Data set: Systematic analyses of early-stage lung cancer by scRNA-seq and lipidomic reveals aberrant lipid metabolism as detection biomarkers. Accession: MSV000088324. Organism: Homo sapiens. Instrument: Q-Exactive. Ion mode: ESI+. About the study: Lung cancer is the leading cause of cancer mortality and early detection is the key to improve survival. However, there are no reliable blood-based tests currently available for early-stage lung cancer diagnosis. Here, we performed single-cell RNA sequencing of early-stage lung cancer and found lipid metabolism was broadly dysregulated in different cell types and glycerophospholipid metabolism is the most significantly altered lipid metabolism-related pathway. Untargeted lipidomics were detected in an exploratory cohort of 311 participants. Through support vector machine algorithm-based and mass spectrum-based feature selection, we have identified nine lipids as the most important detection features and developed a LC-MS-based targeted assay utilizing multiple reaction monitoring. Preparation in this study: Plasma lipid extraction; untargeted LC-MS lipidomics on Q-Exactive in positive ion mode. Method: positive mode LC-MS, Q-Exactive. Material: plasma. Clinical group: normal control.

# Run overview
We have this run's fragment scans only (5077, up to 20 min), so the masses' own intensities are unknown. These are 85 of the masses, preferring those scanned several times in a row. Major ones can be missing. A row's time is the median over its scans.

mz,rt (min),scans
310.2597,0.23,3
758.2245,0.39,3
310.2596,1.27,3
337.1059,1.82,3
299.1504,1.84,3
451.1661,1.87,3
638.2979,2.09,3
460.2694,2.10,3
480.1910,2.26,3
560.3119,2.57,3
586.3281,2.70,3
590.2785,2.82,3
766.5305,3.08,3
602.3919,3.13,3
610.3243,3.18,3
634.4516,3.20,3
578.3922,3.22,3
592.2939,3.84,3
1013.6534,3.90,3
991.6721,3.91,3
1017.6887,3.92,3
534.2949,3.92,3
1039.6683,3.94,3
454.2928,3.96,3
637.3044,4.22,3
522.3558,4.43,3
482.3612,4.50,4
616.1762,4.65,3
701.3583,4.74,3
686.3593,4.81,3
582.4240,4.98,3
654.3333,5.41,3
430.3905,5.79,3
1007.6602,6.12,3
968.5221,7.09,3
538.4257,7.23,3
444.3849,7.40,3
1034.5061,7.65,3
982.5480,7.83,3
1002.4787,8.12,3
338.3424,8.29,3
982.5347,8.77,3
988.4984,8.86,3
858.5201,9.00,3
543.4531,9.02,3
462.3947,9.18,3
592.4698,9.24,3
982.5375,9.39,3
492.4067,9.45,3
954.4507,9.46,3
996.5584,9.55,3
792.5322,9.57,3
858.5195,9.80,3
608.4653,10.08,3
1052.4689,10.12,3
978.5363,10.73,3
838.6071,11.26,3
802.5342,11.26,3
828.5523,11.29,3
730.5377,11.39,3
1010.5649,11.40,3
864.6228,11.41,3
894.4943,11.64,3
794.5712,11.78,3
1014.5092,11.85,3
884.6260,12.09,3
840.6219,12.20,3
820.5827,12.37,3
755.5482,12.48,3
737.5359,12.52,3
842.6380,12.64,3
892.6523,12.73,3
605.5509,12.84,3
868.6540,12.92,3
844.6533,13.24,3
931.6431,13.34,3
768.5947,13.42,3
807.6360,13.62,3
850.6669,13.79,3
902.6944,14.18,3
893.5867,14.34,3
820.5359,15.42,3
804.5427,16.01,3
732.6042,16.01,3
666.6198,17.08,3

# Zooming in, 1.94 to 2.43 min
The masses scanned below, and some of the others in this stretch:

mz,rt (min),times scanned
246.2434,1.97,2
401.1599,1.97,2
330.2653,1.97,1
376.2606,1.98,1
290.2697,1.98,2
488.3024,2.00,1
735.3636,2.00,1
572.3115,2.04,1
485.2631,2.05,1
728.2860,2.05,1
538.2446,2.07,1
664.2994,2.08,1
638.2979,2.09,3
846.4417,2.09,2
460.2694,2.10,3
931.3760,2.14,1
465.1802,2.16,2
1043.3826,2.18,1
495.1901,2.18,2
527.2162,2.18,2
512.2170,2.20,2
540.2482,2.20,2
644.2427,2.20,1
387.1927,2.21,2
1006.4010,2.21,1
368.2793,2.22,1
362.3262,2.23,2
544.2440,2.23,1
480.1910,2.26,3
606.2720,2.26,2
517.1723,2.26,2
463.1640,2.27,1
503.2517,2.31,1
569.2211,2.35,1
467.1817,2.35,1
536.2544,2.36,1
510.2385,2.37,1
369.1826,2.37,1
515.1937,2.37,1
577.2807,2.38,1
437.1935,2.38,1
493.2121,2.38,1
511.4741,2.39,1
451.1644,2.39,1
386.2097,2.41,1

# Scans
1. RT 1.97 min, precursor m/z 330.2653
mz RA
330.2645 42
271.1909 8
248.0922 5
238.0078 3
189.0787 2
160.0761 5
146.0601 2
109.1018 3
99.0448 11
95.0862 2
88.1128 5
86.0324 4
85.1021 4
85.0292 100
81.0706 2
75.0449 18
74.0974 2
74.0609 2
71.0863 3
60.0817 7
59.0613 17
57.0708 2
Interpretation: [M+H]+ of CAR 11:0, C18H35NO4 (rule-based lipid annotation). The spectrum gives chain length, not branching or attachment site.
Peak assignments: 60.0817 = C3H10N+; 75.0449 = C3H7O2+; 85.0292 = C4H5O2+; 88.1128 = C5H14N+; 99.0448 = C5H7O2+; 271.1909 = C15H27O4+ loss of C3H9N; 330.2645 = C18H36NO4+ (precursor)

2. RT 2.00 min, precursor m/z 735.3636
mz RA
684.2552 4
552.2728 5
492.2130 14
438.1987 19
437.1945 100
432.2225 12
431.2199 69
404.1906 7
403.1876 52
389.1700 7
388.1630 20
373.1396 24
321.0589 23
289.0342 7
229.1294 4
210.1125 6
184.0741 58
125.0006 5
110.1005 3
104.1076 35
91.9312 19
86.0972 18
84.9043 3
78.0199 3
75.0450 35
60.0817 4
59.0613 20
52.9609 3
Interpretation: Low-mass fragments fit 104.1076 C5H14NO+, 86.0972 C5H12N+, 75.0450 C3H7O2+, 59.0613 C2H7N2+. Commonly read as 104.1076 (choline), though other structures fit. Formula: undetermined. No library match.

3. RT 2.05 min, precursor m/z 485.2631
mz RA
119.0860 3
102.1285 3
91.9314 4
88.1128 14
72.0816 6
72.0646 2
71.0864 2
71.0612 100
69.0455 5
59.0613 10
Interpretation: Low-mass fragments fit 88.1128 C5H14N+, 72.0816 C4H10N+, 71.0612 C3H7N2+, 69.0455 C3H5N2+, 59.0613 C2H7N2+. Formula: undetermined. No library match.

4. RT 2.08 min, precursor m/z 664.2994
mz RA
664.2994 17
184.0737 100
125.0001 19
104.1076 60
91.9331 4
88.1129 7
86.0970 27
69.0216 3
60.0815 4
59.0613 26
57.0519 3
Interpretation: Low-mass fragments fit 104.1076 C5H14NO+, 88.1129 C5H14N+, 86.0970 C5H12N+, 59.0613 C2H7N2+. Commonly read as 104.1076 (choline), though other structures fit. Formula: undetermined. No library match.

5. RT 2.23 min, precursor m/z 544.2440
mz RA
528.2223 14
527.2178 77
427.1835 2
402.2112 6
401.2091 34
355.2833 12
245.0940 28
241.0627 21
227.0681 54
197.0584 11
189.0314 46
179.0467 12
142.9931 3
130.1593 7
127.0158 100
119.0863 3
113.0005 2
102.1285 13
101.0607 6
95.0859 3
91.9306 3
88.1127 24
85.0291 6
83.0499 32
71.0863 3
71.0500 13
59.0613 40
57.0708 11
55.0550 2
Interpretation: Best ion formula, uncertain: C22H44NO10P2+. Another ion of the same compound would help confirm this. Confidence 0.82.
Peak assignments: 57.0708 = C4H9+; 71.0500 = C4H7O+; 83.0499 = C5H7O+; 85.0291 = C4H5O2+; 101.0607 = C5H9O2+; 127.0158 = C2H8O4P+; 179.0467 = C6H12O4P+; 189.0314 = C7H10O4P+; 197.0584 = C6H14O5P+; 227.0681 = C7H16O6P+; 241.0627 = C11H14O4P+; 245.0940 = C11H18O4P+; 401.2091 = C20H34O6P+; 527.2178 = C22H41O10P2+ loss of NH3

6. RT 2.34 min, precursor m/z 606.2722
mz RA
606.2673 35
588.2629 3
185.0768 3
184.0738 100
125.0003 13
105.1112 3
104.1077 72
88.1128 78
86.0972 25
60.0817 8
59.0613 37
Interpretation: Low-mass fragments fit 104.1077 C5H14NO+, 88.1128 C5H14N+, 86.0972 C5H12N+, 60.0817 C3H10N+, 59.0613 C2H7N2+. Commonly read as 104.1077 (choline), though other structures fit. Formula: undetermined. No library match.

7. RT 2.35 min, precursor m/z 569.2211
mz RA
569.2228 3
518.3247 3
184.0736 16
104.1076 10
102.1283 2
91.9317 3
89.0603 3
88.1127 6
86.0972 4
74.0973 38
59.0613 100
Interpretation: Low-mass fragments fit 104.1076 C5H14NO+, 88.1127 C5H14N+, 74.0973 C4H12N+, 59.0613 C2H7N2+. Formula: undetermined. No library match.

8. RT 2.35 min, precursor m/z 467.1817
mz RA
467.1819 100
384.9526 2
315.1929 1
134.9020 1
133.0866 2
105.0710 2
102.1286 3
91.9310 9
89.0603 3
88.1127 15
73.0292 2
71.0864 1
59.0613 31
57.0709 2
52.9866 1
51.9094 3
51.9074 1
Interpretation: Low-mass fragments fit 102.1286 C6H16N+, 89.0603 C4H9O2+, 88.1127 C5H14N+, 73.0292 C3H5O2+, 59.0613 C2H7N2+, 57.0709 C4H9+. Tentative formulas, best first: C25H27N2O7+, score 0.15. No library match.

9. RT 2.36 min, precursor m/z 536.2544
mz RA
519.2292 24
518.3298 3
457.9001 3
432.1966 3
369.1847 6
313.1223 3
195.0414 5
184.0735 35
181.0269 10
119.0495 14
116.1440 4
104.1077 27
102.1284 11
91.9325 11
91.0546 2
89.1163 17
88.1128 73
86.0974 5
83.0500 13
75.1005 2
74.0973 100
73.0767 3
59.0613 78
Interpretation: Neutral losses: NH3 to 519.2292. Low-mass fragments fit 104.1077 C5H14NO+, 102.1284 C6H16N+, 88.1128 C5H14N+, 86.0974 C5H12N+, 74.0973 C4H12N+, 59.0613 C2H7N2+. Commonly read as 104.1077 (choline), though other structures fit. Tentative formulas, best first: C33H34N3O4+, score 0.40. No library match.

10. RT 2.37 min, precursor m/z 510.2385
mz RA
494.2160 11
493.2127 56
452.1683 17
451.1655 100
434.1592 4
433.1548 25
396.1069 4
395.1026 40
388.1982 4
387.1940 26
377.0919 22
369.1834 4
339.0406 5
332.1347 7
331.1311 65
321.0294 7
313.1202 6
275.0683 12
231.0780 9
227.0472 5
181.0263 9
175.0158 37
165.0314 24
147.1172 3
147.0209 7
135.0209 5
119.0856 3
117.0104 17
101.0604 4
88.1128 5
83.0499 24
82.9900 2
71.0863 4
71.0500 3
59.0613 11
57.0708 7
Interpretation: Ion C22H42NO8P2+, likely [M+NH4]+ of C22H38O8P2; structure open. Confidence 0.86.
Peak assignments: 57.0708 = C4H9+; 83.0499 = C5H7O+; 135.0209 = C4H8O3P+; 147.0209 = C5H8O3P+; 165.0314 = C5H10O4P+; 175.0158 = C6H8O4P+; 181.0263 = C5H10O5P+; 227.0472 = C10H12O4P+; 231.0780 = C10H16O4P+; 313.1202 = C15H22O5P+; 339.0406 = C11H17O8P2+; 395.1026 = C15H25O8P2+; 433.1548 = C19H31O7P2+; 451.1655 = C19H33O8P2+ loss of C3H9N; 493.2127 = C22H39O8P2+ loss of NH3

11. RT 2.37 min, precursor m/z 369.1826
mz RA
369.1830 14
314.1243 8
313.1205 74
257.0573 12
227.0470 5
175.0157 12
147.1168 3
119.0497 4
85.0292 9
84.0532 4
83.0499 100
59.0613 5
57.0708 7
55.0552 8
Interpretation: Best ion formula, uncertain: C21H25N2O4+. A better scan would help confirm this. Confidence 0.71.
Peak assignments: 55.0552 = C4H7+; 57.0708 = C4H9+; 59.0613 = C2H7N2+; 83.0499 = C5H7O+; 85.0292 = C4H5O2+; 227.0470 = C12H7N2O3+; 257.0573 = C13H9N2O4+; 313.1205 = C17H17N2O4+ loss of C4H8; 369.1830 = C21H25N2O4+ (precursor)

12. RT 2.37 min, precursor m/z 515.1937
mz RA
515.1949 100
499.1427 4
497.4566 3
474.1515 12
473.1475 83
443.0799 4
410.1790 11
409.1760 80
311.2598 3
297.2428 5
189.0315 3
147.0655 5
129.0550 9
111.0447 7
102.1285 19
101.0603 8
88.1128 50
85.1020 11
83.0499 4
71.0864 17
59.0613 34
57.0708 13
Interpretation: Elutes with scan 10, and together they fit one molecule, C22H38O8P2, as [M+NH4]+ there and [M+Na]+ here. That would make the ion C22H38NaO8P2+.

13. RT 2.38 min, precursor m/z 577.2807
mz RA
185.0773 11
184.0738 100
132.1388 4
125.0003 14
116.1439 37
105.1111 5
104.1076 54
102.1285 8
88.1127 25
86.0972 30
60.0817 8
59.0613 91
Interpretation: Low-mass fragments fit 116.1439 C7H18N+, 104.1076 C5H14NO+, 102.1285 C6H16N+, 88.1127 C5H14N+, 86.0972 C5H12N+, 60.0817 C3H10N+, 59.0613 C2H7N2+. Commonly read as 104.1076 (choline), though other structures fit. Formula: undetermined. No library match.

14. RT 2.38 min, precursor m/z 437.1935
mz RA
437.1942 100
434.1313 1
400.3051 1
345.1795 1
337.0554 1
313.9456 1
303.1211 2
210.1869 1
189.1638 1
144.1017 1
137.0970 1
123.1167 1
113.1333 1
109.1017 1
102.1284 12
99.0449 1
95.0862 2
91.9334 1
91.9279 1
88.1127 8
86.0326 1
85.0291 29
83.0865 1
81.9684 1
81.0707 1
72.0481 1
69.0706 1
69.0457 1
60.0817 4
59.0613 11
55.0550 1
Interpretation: Best ion formula, uncertain: C24H30NaO6+. The call may need more than this one scan.

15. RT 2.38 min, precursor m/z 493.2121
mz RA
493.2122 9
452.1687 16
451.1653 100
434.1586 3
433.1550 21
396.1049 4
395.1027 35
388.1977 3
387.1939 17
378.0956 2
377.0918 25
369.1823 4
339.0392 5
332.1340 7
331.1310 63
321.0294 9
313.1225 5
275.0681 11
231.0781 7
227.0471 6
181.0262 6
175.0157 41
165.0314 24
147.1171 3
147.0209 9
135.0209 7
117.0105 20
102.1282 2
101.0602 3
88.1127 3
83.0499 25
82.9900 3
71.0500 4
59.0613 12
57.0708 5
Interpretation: Comes out with scan 10, and together they fit one molecule, C22H38O8P2, as [M+NH4]+ there and [M+H]+ here. The ion is then C22H39O8P2+.
Peak assignments: 57.0708 = C4H9+; 83.0499 = C5H7O+; 135.0209 = C4H8O3P+; 147.0209 = C5H8O3P+; 165.0314 = C5H10O4P+; 175.0157 = C6H8O4P+; 181.0262 = C5H10O5P+; 227.0471 = C10H12O4P+; 231.0781 = C10H16O4P+; 313.1225 = C15H22O5P+; 321.0294 = C11H15O7P2+; 339.0392 = C11H17O8P2+; 377.0918 = C15H23O7P2+; 395.1027 = C15H25O8P2+ loss of C7H14; 433.1550 = C19H31O7P2+ loss of C3H8O; 451.1653 = C19H33O8P2+ loss of C3H6; 493.2122 = C22H39O8P2+ (precursor)

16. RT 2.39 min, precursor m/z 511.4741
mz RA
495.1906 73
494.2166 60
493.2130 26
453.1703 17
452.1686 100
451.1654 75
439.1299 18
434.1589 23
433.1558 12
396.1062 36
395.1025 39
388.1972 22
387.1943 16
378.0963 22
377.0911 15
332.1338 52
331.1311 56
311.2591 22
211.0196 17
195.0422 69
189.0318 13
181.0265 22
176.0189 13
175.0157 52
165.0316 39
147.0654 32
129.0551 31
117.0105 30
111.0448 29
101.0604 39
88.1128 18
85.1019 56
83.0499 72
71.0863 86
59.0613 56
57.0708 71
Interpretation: Best ion formula, uncertain: C32H63O4+. Some main peaks are unassigned, so the spectrum may be mixed.

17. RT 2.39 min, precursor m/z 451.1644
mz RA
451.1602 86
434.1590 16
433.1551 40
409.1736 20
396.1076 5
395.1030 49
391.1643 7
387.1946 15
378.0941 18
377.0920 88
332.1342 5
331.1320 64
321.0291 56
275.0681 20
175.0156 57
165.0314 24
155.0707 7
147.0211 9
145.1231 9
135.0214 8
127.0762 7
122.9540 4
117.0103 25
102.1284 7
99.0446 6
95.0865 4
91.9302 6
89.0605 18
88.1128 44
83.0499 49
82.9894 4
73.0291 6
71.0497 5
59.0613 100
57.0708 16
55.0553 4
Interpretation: Neutral losses: H2O to 433.1551, C4H8 to 395.1030. Low-mass fragments fit 102.1284 C6H16N+, 89.0605 C4H9O2+, 88.1128 C5H14N+, 73.0291 C3H5O2+, 59.0613 C2H7N2+, 57.0708 C4H9+. Commonly read as 89.0605 (polyethylene glycol unit), though other structures fit. Tentative formulas, best first: C21H28N2O7P+, score 0.49; C23H24ClN6O2+, score 0.17. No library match.

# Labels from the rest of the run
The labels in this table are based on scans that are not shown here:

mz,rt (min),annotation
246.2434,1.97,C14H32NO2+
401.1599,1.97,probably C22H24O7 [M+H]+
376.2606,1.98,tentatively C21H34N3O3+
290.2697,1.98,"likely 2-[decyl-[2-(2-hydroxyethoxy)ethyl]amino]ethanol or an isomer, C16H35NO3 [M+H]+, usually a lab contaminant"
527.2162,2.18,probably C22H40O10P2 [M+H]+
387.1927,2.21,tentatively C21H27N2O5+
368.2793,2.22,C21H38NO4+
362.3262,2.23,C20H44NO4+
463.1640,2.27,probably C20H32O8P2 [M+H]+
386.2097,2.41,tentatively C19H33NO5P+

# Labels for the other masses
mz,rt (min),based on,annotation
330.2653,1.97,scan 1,"CAR 11:0, C18H35NO4 [M+H]+"
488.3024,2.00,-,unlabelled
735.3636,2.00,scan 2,unlabelled
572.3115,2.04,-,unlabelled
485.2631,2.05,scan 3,unlabelled
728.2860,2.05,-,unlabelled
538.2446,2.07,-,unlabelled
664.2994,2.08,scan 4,unlabelled
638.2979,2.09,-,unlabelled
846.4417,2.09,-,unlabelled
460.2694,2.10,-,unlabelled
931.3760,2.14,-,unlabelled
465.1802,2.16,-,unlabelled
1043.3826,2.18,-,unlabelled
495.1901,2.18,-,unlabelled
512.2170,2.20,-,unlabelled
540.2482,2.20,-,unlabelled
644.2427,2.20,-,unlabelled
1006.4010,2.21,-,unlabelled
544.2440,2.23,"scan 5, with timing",probably [M+NH4]+ of the molecule that gives 527.2162 (C22H40O10P2)
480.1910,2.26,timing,probably [M+NH4]+ of the molecule that gives 463.1640 (C20H32O8P2)
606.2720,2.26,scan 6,unlabelled
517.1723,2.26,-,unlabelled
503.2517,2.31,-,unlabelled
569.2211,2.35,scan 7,unlabelled
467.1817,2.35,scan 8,unlabelled
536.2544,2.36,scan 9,unlabelled
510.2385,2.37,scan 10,probably C22H38O8P2 [M+NH4]+
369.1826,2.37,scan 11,tentatively C21H25N2O4+
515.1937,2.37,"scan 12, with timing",probably [M+Na]+ of the molecule that gives 510.2385 (C22H38O8P2)
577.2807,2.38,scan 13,unlabelled
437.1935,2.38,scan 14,tentatively C24H30NaO6+
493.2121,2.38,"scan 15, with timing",probably [M+H]+ of the molecule that gives 510.2385 (C22H38O8P2)
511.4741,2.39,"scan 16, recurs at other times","tentatively C32H63O4+ (the spectrum may be mixed) (perhaps background, or a peak's tail)"
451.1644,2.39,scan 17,unlabelled

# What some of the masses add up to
- At 2.18 min, 2 masses probably come from one molecule, C22H40O10P2: 527.2162 [M+H]+ and 544.2440 [M+NH4]+.
- At 2.27 min, 2 masses probably come from one molecule, C20H32O8P2: 463.1640 [M+H]+ and 480.1910 [M+NH4]+.
- At 2.37 min, 3 masses probably come from one molecule, C22H38O8P2: 510.2385 [M+NH4]+, 493.2121 [M+H]+ and 515.1937 [M+Na]+.